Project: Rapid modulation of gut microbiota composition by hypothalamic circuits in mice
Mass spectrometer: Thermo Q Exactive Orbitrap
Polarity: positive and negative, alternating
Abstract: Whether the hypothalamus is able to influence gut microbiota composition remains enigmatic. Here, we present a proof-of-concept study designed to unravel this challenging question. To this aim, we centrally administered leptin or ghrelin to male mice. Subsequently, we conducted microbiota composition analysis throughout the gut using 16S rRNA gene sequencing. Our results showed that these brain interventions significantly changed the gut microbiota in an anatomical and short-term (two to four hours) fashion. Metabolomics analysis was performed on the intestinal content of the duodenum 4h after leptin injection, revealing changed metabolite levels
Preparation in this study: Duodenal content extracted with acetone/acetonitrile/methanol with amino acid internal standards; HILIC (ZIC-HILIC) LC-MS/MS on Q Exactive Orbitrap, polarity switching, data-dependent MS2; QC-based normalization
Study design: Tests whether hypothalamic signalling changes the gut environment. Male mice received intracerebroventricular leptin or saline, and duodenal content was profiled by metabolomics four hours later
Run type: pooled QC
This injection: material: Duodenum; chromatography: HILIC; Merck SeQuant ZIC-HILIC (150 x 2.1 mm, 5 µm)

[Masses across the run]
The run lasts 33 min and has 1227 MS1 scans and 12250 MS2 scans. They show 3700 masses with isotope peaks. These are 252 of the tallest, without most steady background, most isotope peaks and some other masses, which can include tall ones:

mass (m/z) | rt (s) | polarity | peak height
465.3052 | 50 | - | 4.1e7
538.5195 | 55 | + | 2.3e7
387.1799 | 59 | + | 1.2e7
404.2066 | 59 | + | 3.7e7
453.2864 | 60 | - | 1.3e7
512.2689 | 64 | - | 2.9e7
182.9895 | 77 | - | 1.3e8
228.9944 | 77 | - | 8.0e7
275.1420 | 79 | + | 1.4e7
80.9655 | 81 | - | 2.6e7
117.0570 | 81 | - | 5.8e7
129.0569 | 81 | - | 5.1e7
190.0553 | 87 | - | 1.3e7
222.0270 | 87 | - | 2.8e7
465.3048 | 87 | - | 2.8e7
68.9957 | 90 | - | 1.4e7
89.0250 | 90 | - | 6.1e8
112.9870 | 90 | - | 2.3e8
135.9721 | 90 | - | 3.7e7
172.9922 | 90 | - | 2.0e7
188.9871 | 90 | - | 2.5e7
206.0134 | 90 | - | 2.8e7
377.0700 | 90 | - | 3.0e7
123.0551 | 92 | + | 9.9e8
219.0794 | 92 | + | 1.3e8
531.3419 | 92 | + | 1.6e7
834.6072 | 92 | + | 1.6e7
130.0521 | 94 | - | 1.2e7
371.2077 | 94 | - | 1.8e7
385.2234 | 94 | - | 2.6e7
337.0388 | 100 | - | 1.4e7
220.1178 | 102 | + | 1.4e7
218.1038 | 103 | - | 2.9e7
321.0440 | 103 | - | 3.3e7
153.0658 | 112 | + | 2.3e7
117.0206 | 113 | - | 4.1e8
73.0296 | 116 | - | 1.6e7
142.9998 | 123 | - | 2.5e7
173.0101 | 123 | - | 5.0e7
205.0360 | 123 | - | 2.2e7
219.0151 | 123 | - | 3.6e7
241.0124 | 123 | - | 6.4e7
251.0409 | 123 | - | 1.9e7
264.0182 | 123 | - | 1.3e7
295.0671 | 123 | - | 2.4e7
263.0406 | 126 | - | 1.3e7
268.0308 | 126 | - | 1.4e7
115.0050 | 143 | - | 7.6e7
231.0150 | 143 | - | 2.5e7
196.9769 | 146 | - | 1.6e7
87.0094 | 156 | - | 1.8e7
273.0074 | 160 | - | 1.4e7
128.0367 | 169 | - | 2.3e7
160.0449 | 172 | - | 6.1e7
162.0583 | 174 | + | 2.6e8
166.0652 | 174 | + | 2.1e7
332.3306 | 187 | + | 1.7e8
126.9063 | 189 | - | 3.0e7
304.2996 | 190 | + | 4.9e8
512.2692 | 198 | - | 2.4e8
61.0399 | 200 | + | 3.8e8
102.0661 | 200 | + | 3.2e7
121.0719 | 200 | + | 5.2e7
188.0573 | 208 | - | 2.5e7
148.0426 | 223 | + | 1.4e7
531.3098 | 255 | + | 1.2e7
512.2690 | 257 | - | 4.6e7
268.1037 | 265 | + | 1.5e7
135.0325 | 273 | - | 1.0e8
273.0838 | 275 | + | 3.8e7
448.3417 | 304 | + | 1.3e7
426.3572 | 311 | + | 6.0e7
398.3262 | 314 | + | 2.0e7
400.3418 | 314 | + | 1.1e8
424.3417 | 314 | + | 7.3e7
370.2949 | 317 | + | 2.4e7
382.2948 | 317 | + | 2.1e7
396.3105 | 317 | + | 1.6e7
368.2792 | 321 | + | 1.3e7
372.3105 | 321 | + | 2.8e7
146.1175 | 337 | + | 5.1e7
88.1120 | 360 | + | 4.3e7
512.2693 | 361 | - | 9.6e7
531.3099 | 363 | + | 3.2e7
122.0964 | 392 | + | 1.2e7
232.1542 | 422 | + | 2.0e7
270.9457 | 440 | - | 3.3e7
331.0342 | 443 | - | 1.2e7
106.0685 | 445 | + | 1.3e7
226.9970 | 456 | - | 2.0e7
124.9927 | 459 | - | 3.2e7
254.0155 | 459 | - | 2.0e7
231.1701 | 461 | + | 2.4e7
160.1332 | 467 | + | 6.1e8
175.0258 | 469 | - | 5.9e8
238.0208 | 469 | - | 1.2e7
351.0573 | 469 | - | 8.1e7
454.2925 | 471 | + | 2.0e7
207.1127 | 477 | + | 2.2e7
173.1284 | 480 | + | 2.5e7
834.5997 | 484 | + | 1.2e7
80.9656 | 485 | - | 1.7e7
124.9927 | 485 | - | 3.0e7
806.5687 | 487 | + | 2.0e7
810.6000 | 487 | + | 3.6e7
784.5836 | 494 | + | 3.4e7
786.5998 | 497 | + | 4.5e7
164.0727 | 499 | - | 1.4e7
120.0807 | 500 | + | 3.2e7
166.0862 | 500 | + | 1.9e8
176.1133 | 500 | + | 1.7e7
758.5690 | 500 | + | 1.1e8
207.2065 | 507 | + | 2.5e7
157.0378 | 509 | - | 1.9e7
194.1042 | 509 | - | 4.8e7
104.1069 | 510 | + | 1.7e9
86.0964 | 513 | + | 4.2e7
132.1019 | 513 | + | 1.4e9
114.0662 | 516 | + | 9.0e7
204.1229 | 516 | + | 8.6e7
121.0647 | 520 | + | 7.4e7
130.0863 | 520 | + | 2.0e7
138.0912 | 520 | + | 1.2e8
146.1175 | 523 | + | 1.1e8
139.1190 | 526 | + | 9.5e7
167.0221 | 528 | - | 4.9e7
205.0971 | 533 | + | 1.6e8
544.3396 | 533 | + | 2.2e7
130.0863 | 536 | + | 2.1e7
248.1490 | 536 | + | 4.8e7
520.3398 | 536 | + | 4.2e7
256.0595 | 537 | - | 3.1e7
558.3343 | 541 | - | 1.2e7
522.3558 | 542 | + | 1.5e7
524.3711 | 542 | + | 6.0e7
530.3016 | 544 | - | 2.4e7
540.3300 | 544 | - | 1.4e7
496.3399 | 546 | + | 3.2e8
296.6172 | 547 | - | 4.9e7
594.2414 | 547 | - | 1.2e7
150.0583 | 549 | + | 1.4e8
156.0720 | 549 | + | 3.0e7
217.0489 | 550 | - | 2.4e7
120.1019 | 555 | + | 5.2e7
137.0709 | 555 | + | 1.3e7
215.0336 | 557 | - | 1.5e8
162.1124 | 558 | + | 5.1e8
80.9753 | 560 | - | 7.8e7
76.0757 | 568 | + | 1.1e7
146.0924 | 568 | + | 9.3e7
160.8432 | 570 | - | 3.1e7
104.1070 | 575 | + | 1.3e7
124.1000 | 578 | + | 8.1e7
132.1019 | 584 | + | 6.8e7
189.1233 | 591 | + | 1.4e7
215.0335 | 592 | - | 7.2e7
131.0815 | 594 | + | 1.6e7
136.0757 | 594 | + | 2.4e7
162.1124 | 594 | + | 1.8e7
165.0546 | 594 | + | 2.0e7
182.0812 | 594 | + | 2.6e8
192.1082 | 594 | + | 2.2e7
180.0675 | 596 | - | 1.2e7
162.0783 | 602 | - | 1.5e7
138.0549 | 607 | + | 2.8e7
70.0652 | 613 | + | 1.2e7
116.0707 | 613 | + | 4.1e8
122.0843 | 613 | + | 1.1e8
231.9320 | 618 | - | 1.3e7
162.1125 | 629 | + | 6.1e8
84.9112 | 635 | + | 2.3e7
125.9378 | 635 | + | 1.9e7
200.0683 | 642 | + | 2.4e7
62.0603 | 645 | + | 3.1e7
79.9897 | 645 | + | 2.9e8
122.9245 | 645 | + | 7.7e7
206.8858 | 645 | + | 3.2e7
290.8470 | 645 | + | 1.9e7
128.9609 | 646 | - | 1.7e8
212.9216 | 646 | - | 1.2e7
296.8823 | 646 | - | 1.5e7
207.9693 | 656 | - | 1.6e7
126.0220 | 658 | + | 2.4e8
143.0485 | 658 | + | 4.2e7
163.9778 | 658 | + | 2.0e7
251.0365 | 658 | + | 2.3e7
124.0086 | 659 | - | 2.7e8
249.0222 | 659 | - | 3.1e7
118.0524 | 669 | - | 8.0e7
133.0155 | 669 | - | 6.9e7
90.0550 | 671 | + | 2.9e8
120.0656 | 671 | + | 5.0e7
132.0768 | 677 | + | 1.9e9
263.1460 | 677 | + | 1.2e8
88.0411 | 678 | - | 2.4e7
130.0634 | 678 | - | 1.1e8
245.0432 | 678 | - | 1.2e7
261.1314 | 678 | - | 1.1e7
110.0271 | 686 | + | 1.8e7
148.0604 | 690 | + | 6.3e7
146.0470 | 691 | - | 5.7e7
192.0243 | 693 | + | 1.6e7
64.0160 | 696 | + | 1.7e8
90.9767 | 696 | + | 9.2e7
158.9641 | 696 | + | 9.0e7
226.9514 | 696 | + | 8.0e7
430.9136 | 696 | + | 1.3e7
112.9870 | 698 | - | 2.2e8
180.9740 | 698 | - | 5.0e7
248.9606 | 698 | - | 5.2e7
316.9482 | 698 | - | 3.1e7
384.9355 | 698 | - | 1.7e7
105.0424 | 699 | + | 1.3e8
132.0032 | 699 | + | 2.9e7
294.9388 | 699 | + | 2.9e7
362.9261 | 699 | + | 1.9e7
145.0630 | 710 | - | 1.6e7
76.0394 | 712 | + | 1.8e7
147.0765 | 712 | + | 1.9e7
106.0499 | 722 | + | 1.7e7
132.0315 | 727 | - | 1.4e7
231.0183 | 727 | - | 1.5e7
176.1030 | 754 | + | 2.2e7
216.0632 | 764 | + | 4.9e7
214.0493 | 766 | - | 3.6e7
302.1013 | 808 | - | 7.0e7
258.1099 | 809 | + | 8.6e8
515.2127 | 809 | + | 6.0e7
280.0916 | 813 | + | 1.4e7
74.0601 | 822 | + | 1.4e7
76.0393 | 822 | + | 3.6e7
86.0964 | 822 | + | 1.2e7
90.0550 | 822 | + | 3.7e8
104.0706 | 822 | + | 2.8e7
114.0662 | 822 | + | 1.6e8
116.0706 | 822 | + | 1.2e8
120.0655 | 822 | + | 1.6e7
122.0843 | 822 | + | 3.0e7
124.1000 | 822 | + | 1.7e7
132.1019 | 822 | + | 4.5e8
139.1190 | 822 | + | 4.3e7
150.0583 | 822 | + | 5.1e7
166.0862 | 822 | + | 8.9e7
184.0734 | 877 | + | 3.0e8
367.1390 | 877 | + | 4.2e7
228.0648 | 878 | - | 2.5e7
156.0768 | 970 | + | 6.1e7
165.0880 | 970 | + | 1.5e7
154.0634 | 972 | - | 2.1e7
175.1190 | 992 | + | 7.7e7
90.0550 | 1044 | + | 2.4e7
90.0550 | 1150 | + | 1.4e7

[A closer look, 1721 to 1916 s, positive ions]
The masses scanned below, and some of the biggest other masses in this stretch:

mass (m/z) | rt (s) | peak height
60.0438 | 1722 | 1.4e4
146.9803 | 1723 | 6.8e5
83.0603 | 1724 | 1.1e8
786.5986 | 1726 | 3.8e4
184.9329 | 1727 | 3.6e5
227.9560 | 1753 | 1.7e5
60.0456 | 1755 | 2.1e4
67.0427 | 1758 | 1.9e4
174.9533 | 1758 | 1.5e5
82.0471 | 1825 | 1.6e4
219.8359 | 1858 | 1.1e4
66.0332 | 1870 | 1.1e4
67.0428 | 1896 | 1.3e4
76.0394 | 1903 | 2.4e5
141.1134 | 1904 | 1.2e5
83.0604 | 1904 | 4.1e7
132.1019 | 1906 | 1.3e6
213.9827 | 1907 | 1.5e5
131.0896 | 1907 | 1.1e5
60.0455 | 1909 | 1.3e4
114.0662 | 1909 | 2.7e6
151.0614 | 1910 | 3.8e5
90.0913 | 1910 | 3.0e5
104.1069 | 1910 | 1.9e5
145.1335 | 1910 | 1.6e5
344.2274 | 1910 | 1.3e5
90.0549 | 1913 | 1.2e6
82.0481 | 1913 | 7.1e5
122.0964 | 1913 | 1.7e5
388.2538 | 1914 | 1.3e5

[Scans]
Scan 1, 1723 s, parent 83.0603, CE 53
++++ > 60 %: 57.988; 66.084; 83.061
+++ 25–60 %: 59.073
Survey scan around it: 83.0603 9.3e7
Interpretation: Tentative composition C4H7N2+. Some main peaks are unassigned, so the spectrum may be mixed.

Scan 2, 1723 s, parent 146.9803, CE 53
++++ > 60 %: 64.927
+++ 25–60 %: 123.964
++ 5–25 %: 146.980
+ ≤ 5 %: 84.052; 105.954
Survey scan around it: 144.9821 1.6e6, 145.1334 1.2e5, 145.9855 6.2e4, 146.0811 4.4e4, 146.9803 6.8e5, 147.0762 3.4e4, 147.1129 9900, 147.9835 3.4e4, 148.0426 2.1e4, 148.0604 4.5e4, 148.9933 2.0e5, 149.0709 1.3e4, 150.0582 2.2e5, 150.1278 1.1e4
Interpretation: Reads as inorganic or metal-containing ion.

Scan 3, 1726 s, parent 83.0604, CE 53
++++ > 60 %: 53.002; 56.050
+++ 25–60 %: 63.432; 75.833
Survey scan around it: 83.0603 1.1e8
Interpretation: Ion C4H7N2+, likely [M+H]+ of C4H6N2; structure open. Some main peaks are unassigned, so the spectrum may be mixed.

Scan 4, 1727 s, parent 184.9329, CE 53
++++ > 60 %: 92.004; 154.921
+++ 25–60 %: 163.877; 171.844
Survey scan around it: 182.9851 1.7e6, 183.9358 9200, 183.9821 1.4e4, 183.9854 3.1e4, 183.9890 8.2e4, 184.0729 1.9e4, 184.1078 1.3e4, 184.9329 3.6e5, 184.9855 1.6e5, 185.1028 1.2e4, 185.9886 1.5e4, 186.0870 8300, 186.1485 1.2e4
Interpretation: Reads as inorganic or metal-containing ion.

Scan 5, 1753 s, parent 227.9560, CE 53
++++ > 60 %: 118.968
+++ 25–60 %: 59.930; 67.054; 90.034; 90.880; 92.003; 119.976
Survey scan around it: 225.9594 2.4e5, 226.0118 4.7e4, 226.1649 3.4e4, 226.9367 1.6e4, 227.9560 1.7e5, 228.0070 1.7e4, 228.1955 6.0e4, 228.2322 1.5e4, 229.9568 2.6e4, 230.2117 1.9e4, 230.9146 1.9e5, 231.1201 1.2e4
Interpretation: Reads as inorganic or metal-containing ion.

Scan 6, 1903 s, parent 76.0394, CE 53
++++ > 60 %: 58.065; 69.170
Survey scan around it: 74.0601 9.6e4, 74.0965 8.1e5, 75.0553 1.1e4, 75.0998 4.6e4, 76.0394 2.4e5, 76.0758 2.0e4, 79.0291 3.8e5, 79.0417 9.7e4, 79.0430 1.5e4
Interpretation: Tentative composition C2H6NO2+. A better scan would help confirm this. Some main peaks are unassigned, so the spectrum may be mixed.

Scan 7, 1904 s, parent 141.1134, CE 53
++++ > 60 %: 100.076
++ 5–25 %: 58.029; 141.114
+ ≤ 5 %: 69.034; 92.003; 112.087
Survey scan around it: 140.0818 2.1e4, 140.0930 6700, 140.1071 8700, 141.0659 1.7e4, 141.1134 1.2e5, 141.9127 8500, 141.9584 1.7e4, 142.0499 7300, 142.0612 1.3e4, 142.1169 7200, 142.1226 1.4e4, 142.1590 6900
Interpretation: Tentative composition C6H13N4+.

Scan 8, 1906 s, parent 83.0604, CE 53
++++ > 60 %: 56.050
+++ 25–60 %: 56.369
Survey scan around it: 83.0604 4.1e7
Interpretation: Ion C4H7N2+, likely [M+H]+ of C4H6N2; structure open. A better scan would help confirm this.
Fragment ions:
  56.050 C3H6N+ loss of HCN
Ranked candidates for C4H6N2 [M+H]+:
  Fomepizole, Cc1cn[nH]c1 0.33
  1-Methylimidazole, Cn1ccnc1 0.07
  other 0.60

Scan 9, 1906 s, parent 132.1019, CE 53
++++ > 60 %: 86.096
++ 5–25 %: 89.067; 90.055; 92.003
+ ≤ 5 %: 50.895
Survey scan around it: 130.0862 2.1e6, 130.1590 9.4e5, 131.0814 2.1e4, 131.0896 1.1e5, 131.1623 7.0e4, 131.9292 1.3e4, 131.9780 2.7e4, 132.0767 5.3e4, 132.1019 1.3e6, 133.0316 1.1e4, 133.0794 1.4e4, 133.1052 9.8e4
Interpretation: Ion C6H14NO2+, likely [M+H]+ of C6H13NO2; structure open. Likely class: Carboxylic acids and derivatives.
Fragment ions:
  90.055 C3H8NO2+ loss of C3H6
  86.096 C5H12N+ loss of CH2O2
Ranked candidates for C6H13NO2 [M+H]+:
  Isoleucine, CCC(C)C(N)C(=O)O 0.27
  Leucine, CC(C)CC(N)C(=O)O 0.04
  other 0.69

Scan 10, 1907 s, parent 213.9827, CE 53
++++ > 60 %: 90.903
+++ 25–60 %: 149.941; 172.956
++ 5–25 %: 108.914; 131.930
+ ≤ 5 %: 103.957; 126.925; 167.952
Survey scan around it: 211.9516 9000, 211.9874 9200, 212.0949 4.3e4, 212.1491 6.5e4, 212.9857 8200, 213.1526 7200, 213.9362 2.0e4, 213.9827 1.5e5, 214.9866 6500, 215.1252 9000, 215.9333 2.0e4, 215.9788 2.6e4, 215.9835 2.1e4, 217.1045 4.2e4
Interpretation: Reads as inorganic or metal-containing ion.

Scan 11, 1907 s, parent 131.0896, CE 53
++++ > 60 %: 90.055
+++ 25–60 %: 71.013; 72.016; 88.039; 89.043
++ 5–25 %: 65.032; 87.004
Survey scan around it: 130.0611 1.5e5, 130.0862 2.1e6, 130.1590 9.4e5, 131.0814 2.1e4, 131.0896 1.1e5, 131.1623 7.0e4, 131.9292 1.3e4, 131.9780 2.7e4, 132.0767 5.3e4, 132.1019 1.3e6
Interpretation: Ion C6H12NO2+, likely [M+H]+ of C6H11NO2; structure open. The selected precursor is its M+1 isotope peak.

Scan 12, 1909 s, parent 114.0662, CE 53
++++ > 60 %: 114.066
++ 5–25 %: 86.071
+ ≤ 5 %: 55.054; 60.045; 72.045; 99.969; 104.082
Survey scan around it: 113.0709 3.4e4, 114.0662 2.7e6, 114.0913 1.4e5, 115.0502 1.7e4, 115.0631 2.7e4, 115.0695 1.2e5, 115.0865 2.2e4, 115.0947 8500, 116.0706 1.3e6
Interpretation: [M+H]+ of C4H7N3O; best candidate, uncertain: Creatinine, CN1CC(=O)NC1=N.
Fragment ions:
  114.066 C4H8N3O+ (precursor)
  86.071 C3H8N3+ loss of CO
  72.045 C3H6NO+ loss of CH2N2
  60.045 C2H6NO+ loss of C2H2N2
Ranked candidates:
  Creatinine, CN1CC(=O)NC1=N as [M+H]+ 0.67
  Creatine, CN(CC(=O)O)C(=N)N as [M+H-H2O]+ 0.05
  other 0.28

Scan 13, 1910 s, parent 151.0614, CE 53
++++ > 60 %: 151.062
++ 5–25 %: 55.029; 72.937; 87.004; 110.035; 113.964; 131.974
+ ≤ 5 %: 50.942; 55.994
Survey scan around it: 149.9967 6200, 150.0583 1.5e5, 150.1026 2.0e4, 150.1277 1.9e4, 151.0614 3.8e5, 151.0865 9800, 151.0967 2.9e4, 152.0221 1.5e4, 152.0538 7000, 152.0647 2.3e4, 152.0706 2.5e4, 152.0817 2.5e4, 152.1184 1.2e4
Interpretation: Composition C6H7N4O+; not identified further. A better scan would help confirm this.

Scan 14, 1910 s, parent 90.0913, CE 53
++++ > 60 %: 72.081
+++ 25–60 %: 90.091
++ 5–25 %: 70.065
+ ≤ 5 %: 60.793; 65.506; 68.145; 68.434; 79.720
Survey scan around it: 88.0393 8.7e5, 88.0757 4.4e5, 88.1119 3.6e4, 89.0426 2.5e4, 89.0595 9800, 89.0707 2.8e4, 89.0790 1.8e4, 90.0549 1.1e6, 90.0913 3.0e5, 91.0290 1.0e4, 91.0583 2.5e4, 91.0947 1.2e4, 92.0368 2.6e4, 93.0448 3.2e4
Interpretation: Likely Dimethylethanolamine, CN(C)CCO (C4H11NO, [M+H]+). The spectrum may be mixed.
Fragment ions:
  90.091 C4H12NO+ (precursor)
  72.081 C4H10N+ loss of H2O
Ranked candidates for C4H11NO [M+H]+:
  Dimethylethanolamine, CN(C)CCO 0.77
  other 0.23

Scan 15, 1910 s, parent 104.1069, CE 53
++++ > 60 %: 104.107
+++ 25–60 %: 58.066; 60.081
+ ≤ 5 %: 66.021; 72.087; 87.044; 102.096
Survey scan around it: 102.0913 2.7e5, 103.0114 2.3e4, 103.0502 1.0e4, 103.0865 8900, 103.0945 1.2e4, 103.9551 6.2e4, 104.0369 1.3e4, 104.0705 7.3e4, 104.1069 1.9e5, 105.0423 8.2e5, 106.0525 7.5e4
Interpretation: Tentatively Choline, C[N+](C)(C)CCO or a related isomer (C5H14NO, [M]+).
Fragment ions:
  104.107 C5H14NO+ (precursor)
  60.081 C3H10N+ loss of C2H4O
  58.066 C3H8N+ loss of C2H6O
Ranked candidates for C5H14NO [M]+:
  Choline, C[N+](C)(C)CCO 0.46
  other 0.54

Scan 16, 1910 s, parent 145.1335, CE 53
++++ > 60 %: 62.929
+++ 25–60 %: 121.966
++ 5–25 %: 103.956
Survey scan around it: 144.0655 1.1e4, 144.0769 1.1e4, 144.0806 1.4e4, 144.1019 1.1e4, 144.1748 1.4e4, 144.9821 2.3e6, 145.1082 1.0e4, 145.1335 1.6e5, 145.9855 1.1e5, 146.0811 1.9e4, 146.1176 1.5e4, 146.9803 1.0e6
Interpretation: Composition C7H17N2O+; not identified further. This ion alone may not settle the call. Some main peaks are unassigned, so the spectrum may be mixed. The spectrum may be mixed.

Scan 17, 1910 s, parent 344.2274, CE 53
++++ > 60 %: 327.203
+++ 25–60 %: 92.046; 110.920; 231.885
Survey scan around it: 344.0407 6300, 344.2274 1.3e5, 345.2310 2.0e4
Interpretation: Composition C14H34NO8+; not identified further. A better scan would help confirm this.

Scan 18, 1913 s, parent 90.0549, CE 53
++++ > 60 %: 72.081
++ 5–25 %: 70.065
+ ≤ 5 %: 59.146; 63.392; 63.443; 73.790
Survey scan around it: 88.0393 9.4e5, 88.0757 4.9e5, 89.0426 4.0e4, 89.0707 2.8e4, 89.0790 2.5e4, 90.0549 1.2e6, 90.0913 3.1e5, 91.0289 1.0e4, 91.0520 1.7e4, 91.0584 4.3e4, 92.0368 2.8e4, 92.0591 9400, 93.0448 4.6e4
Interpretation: Composition C3H8NO2+; not identified further. Some main peaks are unassigned, so the spectrum may be mixed.

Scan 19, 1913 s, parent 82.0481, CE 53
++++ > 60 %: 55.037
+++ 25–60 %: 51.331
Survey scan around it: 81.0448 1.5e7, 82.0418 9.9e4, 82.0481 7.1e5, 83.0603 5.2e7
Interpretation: Composition C4H5N2+; not identified further. The selected precursor is its M+1 isotope peak.

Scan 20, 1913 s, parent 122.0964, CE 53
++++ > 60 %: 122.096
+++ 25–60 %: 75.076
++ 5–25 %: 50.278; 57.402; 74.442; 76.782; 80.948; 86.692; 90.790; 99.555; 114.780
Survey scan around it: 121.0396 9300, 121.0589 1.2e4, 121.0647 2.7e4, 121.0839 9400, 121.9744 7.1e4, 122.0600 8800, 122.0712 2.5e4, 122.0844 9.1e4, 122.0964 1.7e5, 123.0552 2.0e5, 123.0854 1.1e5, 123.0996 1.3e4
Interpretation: Composition C8H12N+; not identified further. A better scan would help confirm this. The spectrum may be mixed.

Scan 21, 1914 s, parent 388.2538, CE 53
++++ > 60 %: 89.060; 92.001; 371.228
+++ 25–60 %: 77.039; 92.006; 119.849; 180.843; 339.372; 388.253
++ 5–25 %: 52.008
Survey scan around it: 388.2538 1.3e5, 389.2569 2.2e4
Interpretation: Tentative composition C16H38NO9+. A better scan would help confirm this. Some main peaks are unassigned, so the spectrum may be mixed.

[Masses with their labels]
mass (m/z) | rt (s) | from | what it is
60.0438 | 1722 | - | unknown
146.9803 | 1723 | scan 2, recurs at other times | probably an inorganic or metal-containing ion (perhaps background, or a peak's tail)
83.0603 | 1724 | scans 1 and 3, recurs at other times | probably C4H6N2 [M+H]+ (the spectrum may be mixed) (perhaps background, or a peak's tail)
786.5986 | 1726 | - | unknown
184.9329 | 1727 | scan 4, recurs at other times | probably an inorganic or metal-containing ion (perhaps background, or a peak's tail)
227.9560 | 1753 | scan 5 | probably an inorganic or metal-containing ion
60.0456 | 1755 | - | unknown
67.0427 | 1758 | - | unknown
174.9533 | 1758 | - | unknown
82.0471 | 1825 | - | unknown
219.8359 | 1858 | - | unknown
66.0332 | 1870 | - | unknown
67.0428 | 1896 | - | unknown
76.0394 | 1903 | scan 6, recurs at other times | tentatively C2H6NO2+ (the spectrum may be mixed) (perhaps background, or a peak's tail)
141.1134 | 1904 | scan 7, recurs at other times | tentatively C6H13N4+ (perhaps background, or a peak's tail)
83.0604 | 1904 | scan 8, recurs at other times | probably C4H6N2 [M+H]+ (perhaps background, or a peak's tail)
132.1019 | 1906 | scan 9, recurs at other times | probably C6H13NO2 [M+H]+ (perhaps background, or a peak's tail)
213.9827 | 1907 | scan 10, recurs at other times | probably an inorganic or metal-containing ion (perhaps background, or a peak's tail)
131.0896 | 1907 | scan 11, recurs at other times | perhaps an isotope peak of C6H12NO2+ (perhaps background, or a peak's tail)
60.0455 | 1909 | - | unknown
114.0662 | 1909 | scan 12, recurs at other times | tentatively Creatinine, C4H7N3O [M+H]+ (perhaps background, or a peak's tail)
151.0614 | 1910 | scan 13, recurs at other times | probably C6H7N4O+ (perhaps background, or a peak's tail)
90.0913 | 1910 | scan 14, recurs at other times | likely Dimethylethanolamine, C4H11NO [M+H]+ (the spectrum may be mixed) (perhaps background, or a peak's tail)
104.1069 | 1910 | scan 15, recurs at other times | tentatively Choline or an isomer, C5H14NO [M]+ (perhaps background, or a peak's tail)
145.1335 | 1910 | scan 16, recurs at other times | probably C7H17N2O+ (the spectrum may be mixed) (perhaps background, or a peak's tail)
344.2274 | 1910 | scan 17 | probably C14H34NO8+
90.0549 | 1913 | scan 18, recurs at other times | probably C3H8NO2+ (the spectrum may be mixed) (perhaps background, or a peak's tail)
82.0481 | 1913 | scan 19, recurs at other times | perhaps an isotope peak of C4H5N2+ (perhaps background, or a peak's tail)
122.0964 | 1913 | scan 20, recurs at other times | probably C8H12N+ (the spectrum may be mixed) (perhaps background, or a peak's tail)
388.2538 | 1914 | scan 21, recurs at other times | tentatively C16H38NO9+ (the spectrum may be mixed) (perhaps background, or a peak's tail)